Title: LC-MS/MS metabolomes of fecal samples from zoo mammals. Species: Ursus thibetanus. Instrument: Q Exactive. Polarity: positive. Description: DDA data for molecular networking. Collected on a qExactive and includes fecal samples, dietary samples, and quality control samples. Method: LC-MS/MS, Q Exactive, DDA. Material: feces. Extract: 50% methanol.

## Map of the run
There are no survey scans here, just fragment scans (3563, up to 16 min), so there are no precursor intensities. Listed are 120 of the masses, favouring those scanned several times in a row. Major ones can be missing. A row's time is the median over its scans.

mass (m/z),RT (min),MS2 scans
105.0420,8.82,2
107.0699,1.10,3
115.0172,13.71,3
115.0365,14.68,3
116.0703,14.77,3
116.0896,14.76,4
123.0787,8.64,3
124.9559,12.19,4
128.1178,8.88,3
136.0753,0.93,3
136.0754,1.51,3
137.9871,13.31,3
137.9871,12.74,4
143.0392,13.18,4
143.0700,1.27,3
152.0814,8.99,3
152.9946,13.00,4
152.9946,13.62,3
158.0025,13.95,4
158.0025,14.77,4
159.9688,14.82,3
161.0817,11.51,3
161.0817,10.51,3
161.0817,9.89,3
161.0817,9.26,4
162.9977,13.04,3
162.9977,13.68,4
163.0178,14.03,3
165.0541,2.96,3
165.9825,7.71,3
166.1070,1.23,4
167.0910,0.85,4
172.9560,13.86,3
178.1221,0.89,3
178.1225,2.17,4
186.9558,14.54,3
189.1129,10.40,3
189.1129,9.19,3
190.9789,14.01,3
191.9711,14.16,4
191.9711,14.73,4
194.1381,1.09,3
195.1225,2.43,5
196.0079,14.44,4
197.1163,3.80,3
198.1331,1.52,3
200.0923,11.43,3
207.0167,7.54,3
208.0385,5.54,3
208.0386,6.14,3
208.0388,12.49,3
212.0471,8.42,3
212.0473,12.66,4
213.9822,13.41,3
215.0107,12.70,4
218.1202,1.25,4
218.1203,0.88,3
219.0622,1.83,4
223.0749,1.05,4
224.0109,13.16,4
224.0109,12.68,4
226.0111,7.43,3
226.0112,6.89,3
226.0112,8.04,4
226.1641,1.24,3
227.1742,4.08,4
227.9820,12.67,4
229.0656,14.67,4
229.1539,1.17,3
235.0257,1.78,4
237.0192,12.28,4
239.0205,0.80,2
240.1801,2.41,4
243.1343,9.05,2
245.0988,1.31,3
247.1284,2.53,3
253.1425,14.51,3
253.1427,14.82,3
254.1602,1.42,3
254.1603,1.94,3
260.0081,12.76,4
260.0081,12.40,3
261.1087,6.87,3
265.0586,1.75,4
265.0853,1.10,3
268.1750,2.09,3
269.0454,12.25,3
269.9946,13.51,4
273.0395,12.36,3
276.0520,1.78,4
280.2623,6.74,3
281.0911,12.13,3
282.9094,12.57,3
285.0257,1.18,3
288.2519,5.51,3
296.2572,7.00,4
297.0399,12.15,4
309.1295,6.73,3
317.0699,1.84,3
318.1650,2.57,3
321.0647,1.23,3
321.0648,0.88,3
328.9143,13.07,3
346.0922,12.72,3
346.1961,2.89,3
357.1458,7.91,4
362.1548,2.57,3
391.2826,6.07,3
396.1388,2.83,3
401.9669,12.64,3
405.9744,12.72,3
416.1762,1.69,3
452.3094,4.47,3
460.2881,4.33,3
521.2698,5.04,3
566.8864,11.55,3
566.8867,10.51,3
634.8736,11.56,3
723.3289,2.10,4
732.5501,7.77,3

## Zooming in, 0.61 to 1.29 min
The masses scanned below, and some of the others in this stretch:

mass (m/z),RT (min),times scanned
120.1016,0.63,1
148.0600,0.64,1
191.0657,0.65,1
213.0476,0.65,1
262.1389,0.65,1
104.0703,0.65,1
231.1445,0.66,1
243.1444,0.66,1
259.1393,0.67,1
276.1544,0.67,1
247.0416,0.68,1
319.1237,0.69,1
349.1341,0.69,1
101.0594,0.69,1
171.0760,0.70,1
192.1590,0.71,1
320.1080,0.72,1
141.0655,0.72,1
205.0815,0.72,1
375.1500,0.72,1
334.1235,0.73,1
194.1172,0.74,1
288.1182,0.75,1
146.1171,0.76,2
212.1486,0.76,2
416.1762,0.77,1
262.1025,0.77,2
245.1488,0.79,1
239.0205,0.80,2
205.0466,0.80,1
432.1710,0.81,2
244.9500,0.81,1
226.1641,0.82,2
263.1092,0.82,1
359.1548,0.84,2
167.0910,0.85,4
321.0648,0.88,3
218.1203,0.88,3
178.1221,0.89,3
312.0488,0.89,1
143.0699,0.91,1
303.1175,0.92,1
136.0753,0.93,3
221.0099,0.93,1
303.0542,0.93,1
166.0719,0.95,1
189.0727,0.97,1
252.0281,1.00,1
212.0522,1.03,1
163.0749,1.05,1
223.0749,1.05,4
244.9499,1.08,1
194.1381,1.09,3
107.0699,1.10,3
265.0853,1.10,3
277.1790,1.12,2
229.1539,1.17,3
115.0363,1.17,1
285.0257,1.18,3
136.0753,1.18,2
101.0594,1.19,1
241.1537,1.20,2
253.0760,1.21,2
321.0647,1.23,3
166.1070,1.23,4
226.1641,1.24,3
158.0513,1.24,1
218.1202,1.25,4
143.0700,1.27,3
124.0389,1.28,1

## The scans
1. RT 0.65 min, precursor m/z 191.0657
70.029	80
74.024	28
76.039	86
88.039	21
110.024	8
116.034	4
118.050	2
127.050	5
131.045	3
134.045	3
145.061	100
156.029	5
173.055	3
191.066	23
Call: Ion formula C6H11N2O5+; adduct and structure open. Confidence 1.00.
Peak assignments:
- m/z 70.029 C3H4NO+
- m/z 74.024 C2H4NO2+
- m/z 76.039 C2H6NO2+
- m/z 88.039 C3H6NO2+
- m/z 110.024 C5H4NO2+
- m/z 127.050 C5H7N2O2+
- m/z 145.061 C5H9N2O3+
- m/z 156.029 C6H6NO4+
- m/z 191.066 C6H11N2O5+ precursor

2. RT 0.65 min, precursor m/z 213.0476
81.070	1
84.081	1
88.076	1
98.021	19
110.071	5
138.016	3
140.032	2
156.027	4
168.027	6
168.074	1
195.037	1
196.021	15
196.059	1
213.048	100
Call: C6H10N2NaO5+; most likely C6H10N2O5 as [M+Na]+. No structure assigned. Confidence 0.98.
Peak assignments:
- m/z 98.021 C2H5NNaO2+
- m/z 138.016 C4H5NNaO3+
- m/z 140.032 C4H7NNaO3+
- m/z 156.027 C4H7NNaO4+
- m/z 168.027 C5H7NNaO4+
- m/z 195.037 C6H8N2NaO4+
- m/z 196.021 C6H7NNaO5+
- m/z 213.048 C6H10N2NaO5+ precursor
Chance of each structure for C6H10N2O5 [M+Na]+:
- H-ASP(GLY-OH)-OH, NC(CC(=O)NCC(=O)O)C(=O)O: 0.47
- NC(CC(=O)O)C(=O)NCC(=O)O: 0.04
- not listed: 0.49

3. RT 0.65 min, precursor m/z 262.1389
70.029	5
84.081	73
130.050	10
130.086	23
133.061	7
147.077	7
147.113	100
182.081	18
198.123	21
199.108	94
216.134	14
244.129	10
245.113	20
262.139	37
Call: Tentatively N6-beta-Aspartyllysine, NC(CCCCNC(=O)CC(N)C(=O)O)C(=O)O or a related isomer (C10H19N3O5, [M+H]+). Confidence 0.50.
Peak assignments:
- m/z 70.029 C3H4NO+
- m/z 84.081 C5H10N+
- m/z 130.050 C5H8NO3+
- m/z 130.086 C6H12NO2+
- m/z 133.061 C4H9N2O3+
- m/z 147.077 C5H11N2O3+
- m/z 147.113 C6H15N2O2+
- m/z 182.081 C9H12NO3+
- m/z 198.123 C9H16N3O2+
- m/z 199.108 C9H15N2O3+
- m/z 216.134 C9H18N3O3+
- m/z 244.129 C10H18N3O4+
- m/z 245.113 C10H17N2O5+
- m/z 262.139 C10H20N3O5+ precursor
Chance of each structure for C10H19N3O5 [M+H]+:
- N6-beta-Aspartyllysine, NC(CCCCNC(=O)CC(N)C(=O)O)C(=O)O: 0.39
- not listed: 0.61

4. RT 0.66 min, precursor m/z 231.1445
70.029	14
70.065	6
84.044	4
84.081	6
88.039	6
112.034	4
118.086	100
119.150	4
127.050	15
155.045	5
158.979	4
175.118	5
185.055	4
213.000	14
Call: Ion formula probably C9H19N4O3+. This spectrum alone may not be enough to confirm it. Confidence 0.61.
Peak assignments:
- m/z 70.029 C3H4NO+
- m/z 70.065 C4H8N+
- m/z 84.081 C5H10N+
- m/z 88.039 C3H6NO2+
- m/z 118.086 C5H12NO2+
- m/z 127.050 C5H7N2O2+
- m/z 175.118 C6H15N4O2+

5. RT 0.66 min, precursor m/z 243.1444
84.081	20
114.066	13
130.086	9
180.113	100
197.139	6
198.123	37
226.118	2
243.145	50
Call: C10H19N4O3+; most likely C10H18N4O3 as [M+H]+. No structure assigned. Confidence 0.98. Likely class: Carboxylic acids and derivatives.
Peak assignments:
- m/z 84.081 C5H10N+
- m/z 114.066 C4H8N3O+
- m/z 130.086 C6H12NO2+
- m/z 180.113 C9H14N3O+
- m/z 197.139 C9H17N4O+
- m/z 198.123 C9H16N3O2+
- m/z 243.145 C10H19N4O3+ precursor
Chance of each structure for C10H18N4O3 [M+H]+:
- CC1NC(=NCCCCC(N)C(=O)O)NC1=O (in silico): 0.11
- CC1N=C(N)N(CCCCC(N)C(=O)O)C1=O (in silico): 0.03
- not listed: 0.86

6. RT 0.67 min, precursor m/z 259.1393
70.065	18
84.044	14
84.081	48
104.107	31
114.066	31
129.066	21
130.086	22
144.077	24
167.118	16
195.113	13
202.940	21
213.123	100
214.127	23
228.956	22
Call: C10H19N4O4+; most likely C10H18N4O4 as [M+H]+. No structure assigned. Confidence 0.78.
Peak assignments:
- m/z 70.065 C4H8N+
- m/z 84.044 C4H6NO+
- m/z 84.081 C5H10N+
- m/z 104.107 C5H14NO+
- m/z 114.066 C4H8N3O+
- m/z 129.066 C5H9N2O2+
- m/z 130.086 C6H12NO2+
- m/z 144.077 C5H10N3O2+
- m/z 167.118 C9H15N2O+

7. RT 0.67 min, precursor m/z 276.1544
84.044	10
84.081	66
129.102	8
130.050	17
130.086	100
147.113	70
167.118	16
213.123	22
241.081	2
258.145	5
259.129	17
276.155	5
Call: [M+H]+ of C11H21N3O5; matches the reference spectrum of O=C(O)C(N)CCC(=O)NCCCCC(N)C(=O)O.
Peak assignments:
- m/z 84.044 C4H6NO+
- m/z 84.081 C5H10N+
- m/z 129.102 C6H13N2O+
- m/z 130.050 C5H8NO3+ (piece *C(=O)CCC(N)C(=O)O)
- m/z 130.086 C6H12NO2+ (piece *CCCCC(N)C(=O)O)
- m/z 147.113 C6H15N2O2+ (piece *NCCCCC(N)C(=O)O)
- m/z 167.118 C9H15N2O+
- m/z 213.123 C10H17N2O3+
- m/z 258.145 C11H20N3O4+
- m/z 259.129 C11H19N2O5+
- m/z 276.155 C11H22N3O5+ precursor

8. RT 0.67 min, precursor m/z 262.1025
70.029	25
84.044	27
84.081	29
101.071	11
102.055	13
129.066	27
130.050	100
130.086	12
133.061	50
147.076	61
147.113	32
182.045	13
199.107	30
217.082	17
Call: Tentatively NC(=O)CCC(NC(=O)CC(N)C(=O)O)C(=O)O or a related isomer (C9H15N3O6, [M+H]+). Confidence 0.50.
Peak assignments:
- m/z 70.029 C3H4NO+
- m/z 84.044 C4H6NO+
- m/z 84.081 C5H10N+
- m/z 101.071 C4H9N2O+
- m/z 102.055 C4H8NO2+
- m/z 129.066 C5H9N2O2+
- m/z 130.050 C5H8NO3+
- m/z 130.086 C6H12NO2+
- m/z 133.061 C4H9N2O3+
- m/z 147.076 C5H11N2O3+
- m/z 147.113 C6H15N2O2+
- m/z 182.045 C8H8NO4+
- m/z 217.082 C8H13N2O5+
Chance of each structure for C9H15N3O6 [M+H]+:
- NC(=O)CCC(NC(=O)CC(N)C(=O)O)C(=O)O: 0.27
- aspartylglutamine, NC(=O)CCC(NC(=O)C(N)CC(=O)O)C(=O)O: 0.12
- gamma-Glutamylasparagine, NC(=O)CC(NC(=O)CCC(N)C(=O)O)C(=O)O: 0.06
- not listed: 0.55

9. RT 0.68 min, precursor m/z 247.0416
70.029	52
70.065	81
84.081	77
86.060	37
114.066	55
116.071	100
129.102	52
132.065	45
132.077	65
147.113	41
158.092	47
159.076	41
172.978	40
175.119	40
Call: No confident formula. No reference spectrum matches.

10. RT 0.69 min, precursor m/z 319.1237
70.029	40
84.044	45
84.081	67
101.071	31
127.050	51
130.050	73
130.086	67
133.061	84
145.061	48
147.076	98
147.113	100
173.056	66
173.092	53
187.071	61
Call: C11H19N4O7+; most likely C11H18N4O7 as [M+H]+. No structure assigned. Confidence 0.99.
Peak assignments:
- m/z 70.029 C3H4NO+
- m/z 84.044 C4H6NO+
- m/z 84.081 C5H10N+
- m/z 101.071 C4H9N2O+
- m/z 127.050 C5H7N2O2+
- m/z 130.050 C5H8NO3+
- m/z 130.086 C6H12NO2+
- m/z 133.061 C4H9N2O3+
- m/z 145.061 C5H9N2O3+
- m/z 147.076 C5H11N2O3+
- m/z 147.113 C6H15N2O2+
- m/z 173.056 C6H9N2O4+
- m/z 173.092 C7H13N2O3+
- m/z 187.071 C7H11N2O4+

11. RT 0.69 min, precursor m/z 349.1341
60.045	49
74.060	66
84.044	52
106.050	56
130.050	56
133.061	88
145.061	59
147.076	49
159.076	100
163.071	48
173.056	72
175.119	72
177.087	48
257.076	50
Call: Ion formula probably C12H21N4O8+. Confidence 0.82.
Peak assignments:
- m/z 60.045 C2H6NO+
- m/z 74.060 C3H8NO+
- m/z 84.044 C4H6NO+
- m/z 106.050 C3H8NO3+
- m/z 130.050 C5H8NO3+
- m/z 133.061 C4H9N2O3+
- m/z 145.061 C5H9N2O3+
- m/z 147.076 C5H11N2O3+
- m/z 159.076 C6H11N2O3+
- m/z 163.071 C5H11N2O4+
- m/z 173.056 C6H9N2O4+
- m/z 175.119 C6H15N4O2+
- m/z 177.087 C6H13N2O4+
- m/z 257.076 C10H13N2O6+

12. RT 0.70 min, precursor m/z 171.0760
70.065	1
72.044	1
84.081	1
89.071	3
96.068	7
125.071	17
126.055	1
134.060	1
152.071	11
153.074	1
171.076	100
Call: Tentatively 1-methyl-5-imidazolelactic acid, Cn1cncc1CC(O)C(=O)O (C7H10N2O3, [M+H]+). Confidence 0.51. Likely class: Azoles.
Peak assignments:
- m/z 70.065 C4H8N+
- m/z 72.044 C3H6NO+
- m/z 89.071 C3H9N2O+
- m/z 125.071 C6H9N2O+
- m/z 126.055 C6H8NO2+
- m/z 171.076 C7H11N2O3+ precursor
Chance of each structure for C7H10N2O3 [M+H]+:
- 1-methyl-5-imidazolelactic acid, Cn1cncc1CC(O)C(=O)O: 0.51
- 2-hydroxy-3-(1-methylimidazol-4-yl)propanoic acid, Cn1cnc(CC(O)C(=O)O)c1: 0.07
- not listed: 0.42

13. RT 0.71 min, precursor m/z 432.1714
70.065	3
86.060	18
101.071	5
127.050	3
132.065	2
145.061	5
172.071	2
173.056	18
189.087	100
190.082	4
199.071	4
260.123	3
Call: C16H26N5O9+; most likely C16H25N5O9 as [M+H]+. No structure assigned. Confidence 0.96.
Peak assignments:
- m/z 86.060 C4H8NO+
- m/z 101.071 C4H9N2O+
- m/z 145.061 C5H9N2O3+
- m/z 173.056 C6H9N2O4+
- m/z 189.087 C7H13N2O4+
- m/z 190.082 C6H12N3O4+

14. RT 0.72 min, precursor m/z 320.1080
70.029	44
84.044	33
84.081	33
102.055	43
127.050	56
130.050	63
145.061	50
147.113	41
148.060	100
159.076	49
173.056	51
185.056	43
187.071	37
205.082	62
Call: C11H18N3O8+; most likely C11H17N3O8 as [M+H]+. No structure assigned. Confidence 0.94.
Peak assignments:
- m/z 70.029 C3H4NO+
- m/z 84.044 C4H6NO+
- m/z 84.081 C5H10N+
- m/z 102.055 C4H8NO2+
- m/z 127.050 C5H7N2O2+
- m/z 130.050 C5H8NO3+
- m/z 145.061 C5H9N2O3+
- m/z 147.113 C6H15N2O2+
- m/z 148.060 C5H10NO4+
- m/z 159.076 C6H11N2O3+
- m/z 173.056 C6H9N2O4+
- m/z 185.056 C7H9N2O4+
- m/z 187.071 C7H11N2O4+
- m/z 205.082 C7H13N2O5+
Chance of each structure for C11H17N3O8 [M+H]+:
- Asp-Gly-Glu, NC(CC(=O)O)C(=O)NCC(=O)NC(CCC(=O)O)C(=O)O: 0.26
- NC(CC(=O)NCC(=O)NC(CCC(=O)O)C(=O)O)C(=O)O (in silico): 0.04
- not listed: 0.70

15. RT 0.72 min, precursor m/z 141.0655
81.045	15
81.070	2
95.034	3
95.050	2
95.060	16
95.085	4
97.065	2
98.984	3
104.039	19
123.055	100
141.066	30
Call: Ion formula C6H9N2O2+; adduct and structure open. Confidence 1.00.
Peak assignments:
- m/z 81.045 C4H5N2+
- m/z 95.060 C5H7N2+
- m/z 123.055 C6H7N2O+
- m/z 141.066 C6H9N2O2+ precursor

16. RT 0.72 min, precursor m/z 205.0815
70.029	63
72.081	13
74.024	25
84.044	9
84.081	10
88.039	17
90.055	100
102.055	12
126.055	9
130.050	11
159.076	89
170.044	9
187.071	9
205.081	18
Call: Ion formula probably C7H13N2O5+. A better scan would help confirm this. Confidence 0.90.
Peak assignments:
- m/z 70.029 C3H4NO+
- m/z 72.081 C4H10N+
- m/z 74.024 C2H4NO2+
- m/z 84.044 C4H6NO+
- m/z 84.081 C5H10N+
- m/z 88.039 C3H6NO2+
- m/z 90.055 C3H8NO2+
- m/z 102.055 C4H8NO2+
- m/z 126.055 C6H8NO2+
- m/z 130.050 C5H8NO3+
- m/z 159.076 C6H11N2O3+
- m/z 170.044 C7H8NO4+
- m/z 187.071 C7H11N2O4+
- m/z 205.081 C7H13N2O5+ precursor

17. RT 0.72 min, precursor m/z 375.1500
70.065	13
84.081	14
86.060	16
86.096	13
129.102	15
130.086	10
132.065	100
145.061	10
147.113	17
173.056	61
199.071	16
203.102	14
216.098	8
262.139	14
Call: C14H23N4O8+; most likely C14H22N4O8 as [M+H]+. No structure assigned. Confidence 0.98.
Peak assignments:
- m/z 70.065 C4H8N+
- m/z 84.081 C5H10N+
- m/z 86.060 C4H8NO+
- m/z 86.096 C5H12N+
- m/z 129.102 C6H13N2O+
- m/z 130.086 C6H12NO2+
- m/z 132.065 C5H10NO3+
- m/z 145.061 C5H9N2O3+
- m/z 147.113 C6H15N2O2+
- m/z 173.056 C6H9N2O4+
- m/z 199.071 C8H11N2O4+
- m/z 203.102 C8H15N2O4+
- m/z 216.098 C8H14N3O4+
- m/z 262.139 C10H20N3O5+

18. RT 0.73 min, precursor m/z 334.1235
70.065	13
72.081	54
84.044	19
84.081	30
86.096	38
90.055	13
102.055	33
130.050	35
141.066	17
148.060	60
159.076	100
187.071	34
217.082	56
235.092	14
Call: C12H20N3O8+; most likely C12H19N3O8 as [M+H]+. No structure assigned. Confidence 0.97.
Peak assignments:
- m/z 70.065 C4H8N+
- m/z 72.081 C4H10N+
- m/z 84.044 C4H6NO+
- m/z 84.081 C5H10N+
- m/z 86.096 C5H12N+
- m/z 90.055 C3H8NO2+
- m/z 102.055 C4H8NO2+
- m/z 130.050 C5H8NO3+
- m/z 141.066 C6H9N2O2+
- m/z 148.060 C5H10NO4+
- m/z 159.076 C6H11N2O3+
- m/z 187.071 C7H11N2O4+
- m/z 217.082 C8H13N2O5+
- m/z 235.092 C8H15N2O6+
Chance of each structure for C12H19N3O8 [M+H]+:
- Asp-Ala-Glu, CC(NC(=O)C(N)CC(=O)O)C(=O)NC(CCC(=O)O)C(=O)O: 0.50
- Ala-Asp-Glu, CC(N)C(=O)NC(CC(=O)O)C(=O)NC(CCC(=O)O)C(=O)O: 0.04
- not listed: 0.46

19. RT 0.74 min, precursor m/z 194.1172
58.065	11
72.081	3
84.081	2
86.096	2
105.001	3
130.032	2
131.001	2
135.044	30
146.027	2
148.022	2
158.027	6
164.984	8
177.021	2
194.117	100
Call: C11H16NO2+; most likely C11H15NO2 as [M+H]+. No structure assigned. Confidence 0.90.
Peak assignments:
- m/z 58.065 C3H8N+
- m/z 72.081 C4H10N+
- m/z 84.081 C5H10N+
- m/z 86.096 C5H12N+
- m/z 135.044 C8H7O2+
- m/z 194.117 C11H16NO2+ precursor
Chance of each structure for C11H15NO2 [M+H]+:
- Butyl 4-aminobenzoate, CCCCOC(=O)c1ccc(N)cc1: 0.07
- 1,3-Benzodioxolylbutanamine, CCC(N)Cc1ccc2c(c1)OCO2: 0.03
- not listed: 0.90

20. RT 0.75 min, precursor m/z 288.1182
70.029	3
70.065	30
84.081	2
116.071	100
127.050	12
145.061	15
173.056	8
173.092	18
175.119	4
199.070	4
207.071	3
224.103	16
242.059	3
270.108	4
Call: C11H18N3O6+; most likely C11H17N3O6 as [M+H]+. No structure assigned. Confidence 0.99.
Peak assignments:
- m/z 70.065 C4H8N+
- m/z 116.071 C5H10NO2+
- m/z 127.050 C5H7N2O2+
- m/z 145.061 C5H9N2O3+
- m/z 173.056 C6H9N2O4+
- m/z 173.092 C7H13N2O3+
- m/z 224.103 C10H14N3O3+
Chance of each structure for C11H17N3O6 [M+H]+:
- Asp-Gly-Pro, NC(CC(=O)O)C(=O)NCC(=O)N1CCCC1C(=O)O: 0.27
- NC(CC(=O)NCC(=O)N1CCCC1C(=O)O)C(=O)O (in silico): 0.09
- not listed: 0.64

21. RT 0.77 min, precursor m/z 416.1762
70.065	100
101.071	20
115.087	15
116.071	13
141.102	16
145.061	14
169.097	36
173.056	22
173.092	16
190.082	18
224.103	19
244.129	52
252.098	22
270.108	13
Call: C16H26N5O8+; most likely C16H25N5O8 as [M+H]+. No structure assigned. Confidence 0.99.
Peak assignments:
- m/z 70.065 C4H8N+
- m/z 101.071 C4H9N2O+
- m/z 115.087 C5H11N2O+
- m/z 116.071 C5H10NO2+
- m/z 141.102 C7H13N2O+
- m/z 145.061 C5H9N2O3+
- m/z 169.097 C8H13N2O2+
- m/z 173.056 C6H9N2O4+
- m/z 173.092 C7H13N2O3+
- m/z 190.082 C6H12N3O4+
- m/z 224.103 C10H14N3O3+
- m/z 244.129 C10H18N3O4+
- m/z 252.098 C11H14N3O4+
- m/z 270.108 C11H16N3O5+
Chance of each structure for C16H25N5O8 [M+H]+:
- CC(NC(=O)C1CCCN1C(=O)CNC(=O)C(N)CC(=O)O)C(=O)NCC(=O)O (in silico): 0.17
- not listed: 0.83

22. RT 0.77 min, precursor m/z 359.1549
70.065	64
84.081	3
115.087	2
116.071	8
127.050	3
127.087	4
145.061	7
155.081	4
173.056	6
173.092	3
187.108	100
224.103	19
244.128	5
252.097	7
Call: C14H23N4O7+; most likely C14H22N4O7 as [M+H]+. No structure assigned. Confidence 1.00.
Peak assignments:
- m/z 70.065 C4H8N+
- m/z 116.071 C5H10NO2+
- m/z 145.061 C5H9N2O3+
- m/z 173.056 C6H9N2O4+
- m/z 187.108 C8H15N2O3+
- m/z 224.103 C10H14N3O3+
- m/z 244.128 C10H18N3O4+
- m/z 252.097 C11H14N3O4+
Chance of each structure for C14H22N4O7 [M+H]+:
- CC(NC(=O)C1CCCN1C(=O)CNC(=O)C(N)CC(=O)O)C(=O)O (in silico): 0.20
- not listed: 0.80

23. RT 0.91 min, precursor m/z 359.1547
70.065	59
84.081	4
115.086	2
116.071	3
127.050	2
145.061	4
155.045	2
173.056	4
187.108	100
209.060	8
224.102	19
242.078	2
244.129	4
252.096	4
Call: C14H23N4O7+; most likely C14H22N4O7 as [M+H]+. No structure assigned. Confidence 0.99. Likely class: Polypeptides.
Peak assignments:
- m/z 70.065 C4H8N+
- m/z 84.081 C5H10N+
- m/z 173.056 C6H9N2O4+
- m/z 187.108 C8H15N2O3+
- m/z 224.102 C10H14N3O3+
Chance of each structure for C14H22N4O7 [M+H]+:
- CC(NC(=O)C1CCCN1C(=O)CNC(=O)C(N)CC(=O)O)C(=O)O (in silico): 0.20
- not listed: 0.80

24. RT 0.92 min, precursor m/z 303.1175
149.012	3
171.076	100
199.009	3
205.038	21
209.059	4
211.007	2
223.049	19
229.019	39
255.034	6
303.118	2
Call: C12H19N2O7+; most likely C12H18N2O7 as [M+H]+. No structure assigned. Confidence 0.95.
Peak assignments:
- m/z 171.076 C7H11N2O3+
- m/z 303.118 C12H19N2O7+ precursor
Chance of each structure for C12H18N2O7 [M+H]+:
- O=c1[nH]c(=O)n(C2OC(CO)C(O)C2O)cc1CCCO: 0.13
- Cc1cn(C2OC(CO)C(O)C2O)c(=O)n(CCO)c1=O (in silico): 0.08
- not listed: 0.79

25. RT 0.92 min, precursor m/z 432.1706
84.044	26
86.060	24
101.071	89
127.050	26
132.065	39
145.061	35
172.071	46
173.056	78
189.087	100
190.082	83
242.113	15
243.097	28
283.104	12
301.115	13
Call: C16H26N5O9+; most likely C16H25N5O9 as [M+H]+. No structure assigned. Confidence 1.00.
Peak assignments:
- m/z 84.044 C4H6NO+
- m/z 86.060 C4H8NO+
- m/z 101.071 C4H9N2O+
- m/z 127.050 C5H7N2O2+
- m/z 132.065 C5H10NO3+
- m/z 145.061 C5H9N2O3+
- m/z 172.071 C6H10N3O3+
- m/z 173.056 C6H9N2O4+
- m/z 189.087 C7H13N2O4+
- m/z 190.082 C6H12N3O4+
- m/z 242.113 C10H16N3O4+
- m/z 243.097 C10H15N2O5+
- m/z 283.104 C11H15N4O5+
- m/z 301.115 C11H17N4O6+
Chance of each structure for C16H25N5O9 [M+H]+:
- NC(=O)CCC(NC(=O)CNC(=O)C(N)CC(=O)O)C(=O)N1CC(O)CC1C(=O)O (in silico): 0.14
- not listed: 0.86

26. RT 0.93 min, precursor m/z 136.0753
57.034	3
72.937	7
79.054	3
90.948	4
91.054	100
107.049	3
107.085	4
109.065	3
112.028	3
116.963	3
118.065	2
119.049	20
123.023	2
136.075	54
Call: Ion formula C8H10NO+; adduct and structure open. Confidence 1.00.
Peak assignments:
- m/z 91.054 C7H7+
- m/z 119.049 C8H7O+
- m/z 136.075 C8H10NO+ precursor

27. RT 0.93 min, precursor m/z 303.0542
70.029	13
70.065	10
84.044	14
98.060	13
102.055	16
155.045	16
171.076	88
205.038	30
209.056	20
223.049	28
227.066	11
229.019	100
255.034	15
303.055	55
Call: Low-mass fragments fit 102.055 C4H8NO2+, 98.060 C5H8NO+, 84.044 C4H6NO+, 70.065 C4H8N+, 70.029 C3H4NO+. No confident formula. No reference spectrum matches.

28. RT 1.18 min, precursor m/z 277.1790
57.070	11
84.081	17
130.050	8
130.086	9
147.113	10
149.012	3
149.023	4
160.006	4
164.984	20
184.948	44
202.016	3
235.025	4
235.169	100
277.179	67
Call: Precursor loses C2H2O to 235.169. Low-mass fragments fit 84.081 C5H10N+, 57.070 C4H9+. No confident formula. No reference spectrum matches.

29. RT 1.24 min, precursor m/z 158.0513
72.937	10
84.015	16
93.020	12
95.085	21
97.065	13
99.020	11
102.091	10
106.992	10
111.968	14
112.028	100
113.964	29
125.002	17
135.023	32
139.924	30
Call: Low-mass fragments fit 97.065 C6H9O+. No confident formula. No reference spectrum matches.

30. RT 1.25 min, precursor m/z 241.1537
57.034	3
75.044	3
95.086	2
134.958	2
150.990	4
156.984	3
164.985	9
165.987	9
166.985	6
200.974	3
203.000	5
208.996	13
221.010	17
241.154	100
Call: Ion formula probably C12H21N2O3+. This spectrum alone may not be enough to confirm it.

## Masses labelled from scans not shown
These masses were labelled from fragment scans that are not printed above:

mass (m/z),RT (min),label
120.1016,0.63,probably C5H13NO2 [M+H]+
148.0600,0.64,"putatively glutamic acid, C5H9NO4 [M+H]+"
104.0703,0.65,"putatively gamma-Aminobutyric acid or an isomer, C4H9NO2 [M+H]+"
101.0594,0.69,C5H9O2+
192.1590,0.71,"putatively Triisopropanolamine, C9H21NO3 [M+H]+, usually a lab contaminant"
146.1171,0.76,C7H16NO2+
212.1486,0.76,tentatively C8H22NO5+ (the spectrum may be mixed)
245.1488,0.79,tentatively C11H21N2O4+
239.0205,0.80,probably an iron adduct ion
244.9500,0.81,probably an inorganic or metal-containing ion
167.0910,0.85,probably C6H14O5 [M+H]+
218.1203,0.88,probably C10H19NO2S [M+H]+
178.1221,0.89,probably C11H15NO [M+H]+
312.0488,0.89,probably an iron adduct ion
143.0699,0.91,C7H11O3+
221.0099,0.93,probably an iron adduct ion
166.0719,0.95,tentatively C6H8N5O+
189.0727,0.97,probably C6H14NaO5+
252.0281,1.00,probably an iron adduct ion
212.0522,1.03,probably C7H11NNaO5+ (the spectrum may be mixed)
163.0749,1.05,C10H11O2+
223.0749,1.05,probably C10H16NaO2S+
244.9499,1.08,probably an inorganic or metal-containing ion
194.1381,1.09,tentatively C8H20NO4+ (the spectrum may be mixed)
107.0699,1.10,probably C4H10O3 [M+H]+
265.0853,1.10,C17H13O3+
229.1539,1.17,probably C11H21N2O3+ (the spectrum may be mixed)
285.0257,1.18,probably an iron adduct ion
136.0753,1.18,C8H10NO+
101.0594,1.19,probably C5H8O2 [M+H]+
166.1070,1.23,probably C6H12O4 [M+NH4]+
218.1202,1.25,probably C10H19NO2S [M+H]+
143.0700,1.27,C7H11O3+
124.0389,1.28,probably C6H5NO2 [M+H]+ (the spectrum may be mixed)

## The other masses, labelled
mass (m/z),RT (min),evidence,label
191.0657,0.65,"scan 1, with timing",probably [M+H]+ of the molecule that gives 213.0476 (C6H10N2O5)
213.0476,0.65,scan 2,probably C6H10N2O5 [M+Na]+
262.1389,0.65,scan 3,"tentatively N6-beta-Aspartyllysine or an isomer, C10H19N3O5 [M+H]+"
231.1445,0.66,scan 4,tentatively C9H19N4O3+
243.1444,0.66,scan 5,probably C10H18N4O3 [M+H]+
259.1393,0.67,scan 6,probably C10H18N4O4 [M+H]+
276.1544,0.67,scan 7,"putatively NC(CCCCNC(=O)CCC(N)C(=O)O)C(=O)O, C11H21N3O5 [M+H]+"
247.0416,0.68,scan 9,unlabelled
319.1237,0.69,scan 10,probably C11H18N4O7 [M+H]+
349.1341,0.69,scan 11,tentatively C12H21N4O8+
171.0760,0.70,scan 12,"tentatively 1-methyl-5-imidazolelactic acid, C7H10N2O3 [M+H]+"
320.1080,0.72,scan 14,probably C11H17N3O8 [M+H]+
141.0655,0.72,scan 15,C6H9N2O2+
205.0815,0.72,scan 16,tentatively C7H13N2O5+
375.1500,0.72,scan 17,probably C14H22N4O8 [M+H]+
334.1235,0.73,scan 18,probably C12H19N3O8 [M+H]+
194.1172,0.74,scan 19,probably C11H15NO2 [M+H]+
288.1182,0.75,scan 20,probably C11H17N3O6 [M+H]+
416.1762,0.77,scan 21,probably C16H25N5O8 [M+H]+
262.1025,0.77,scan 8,"tentatively NC(=O)CCC(NC(=O)CC(N)C(=O)O)C(=O)O or an isomer, C9H15N3O6 [M+H]+"
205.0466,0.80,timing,probably [M+K]+ of the molecule that gives 167.0910 (C6H14O5)
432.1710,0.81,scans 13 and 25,probably C16H25N5O9 [M+H]+
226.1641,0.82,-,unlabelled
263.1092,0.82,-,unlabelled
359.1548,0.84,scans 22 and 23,probably C14H22N4O7 [M+H]+
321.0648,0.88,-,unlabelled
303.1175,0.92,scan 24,probably C12H18N2O7 [M+H]+
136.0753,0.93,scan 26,C8H10NO+
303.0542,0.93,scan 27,unlabelled
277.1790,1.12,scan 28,unlabelled
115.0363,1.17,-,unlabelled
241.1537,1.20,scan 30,tentatively C12H21N2O3+
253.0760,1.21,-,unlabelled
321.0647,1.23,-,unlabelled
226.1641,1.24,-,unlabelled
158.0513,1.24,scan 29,unlabelled

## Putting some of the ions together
- At 0.65 min, 2 masses probably come from one molecule, C6H10N2O5: 213.0476 [M+Na]+ and 191.0657 [M+H]+.
- At 0.85 min, 2 masses probably come from one molecule, C6H14O5: 167.0910 [M+H]+ and 205.0466 [M+K]+.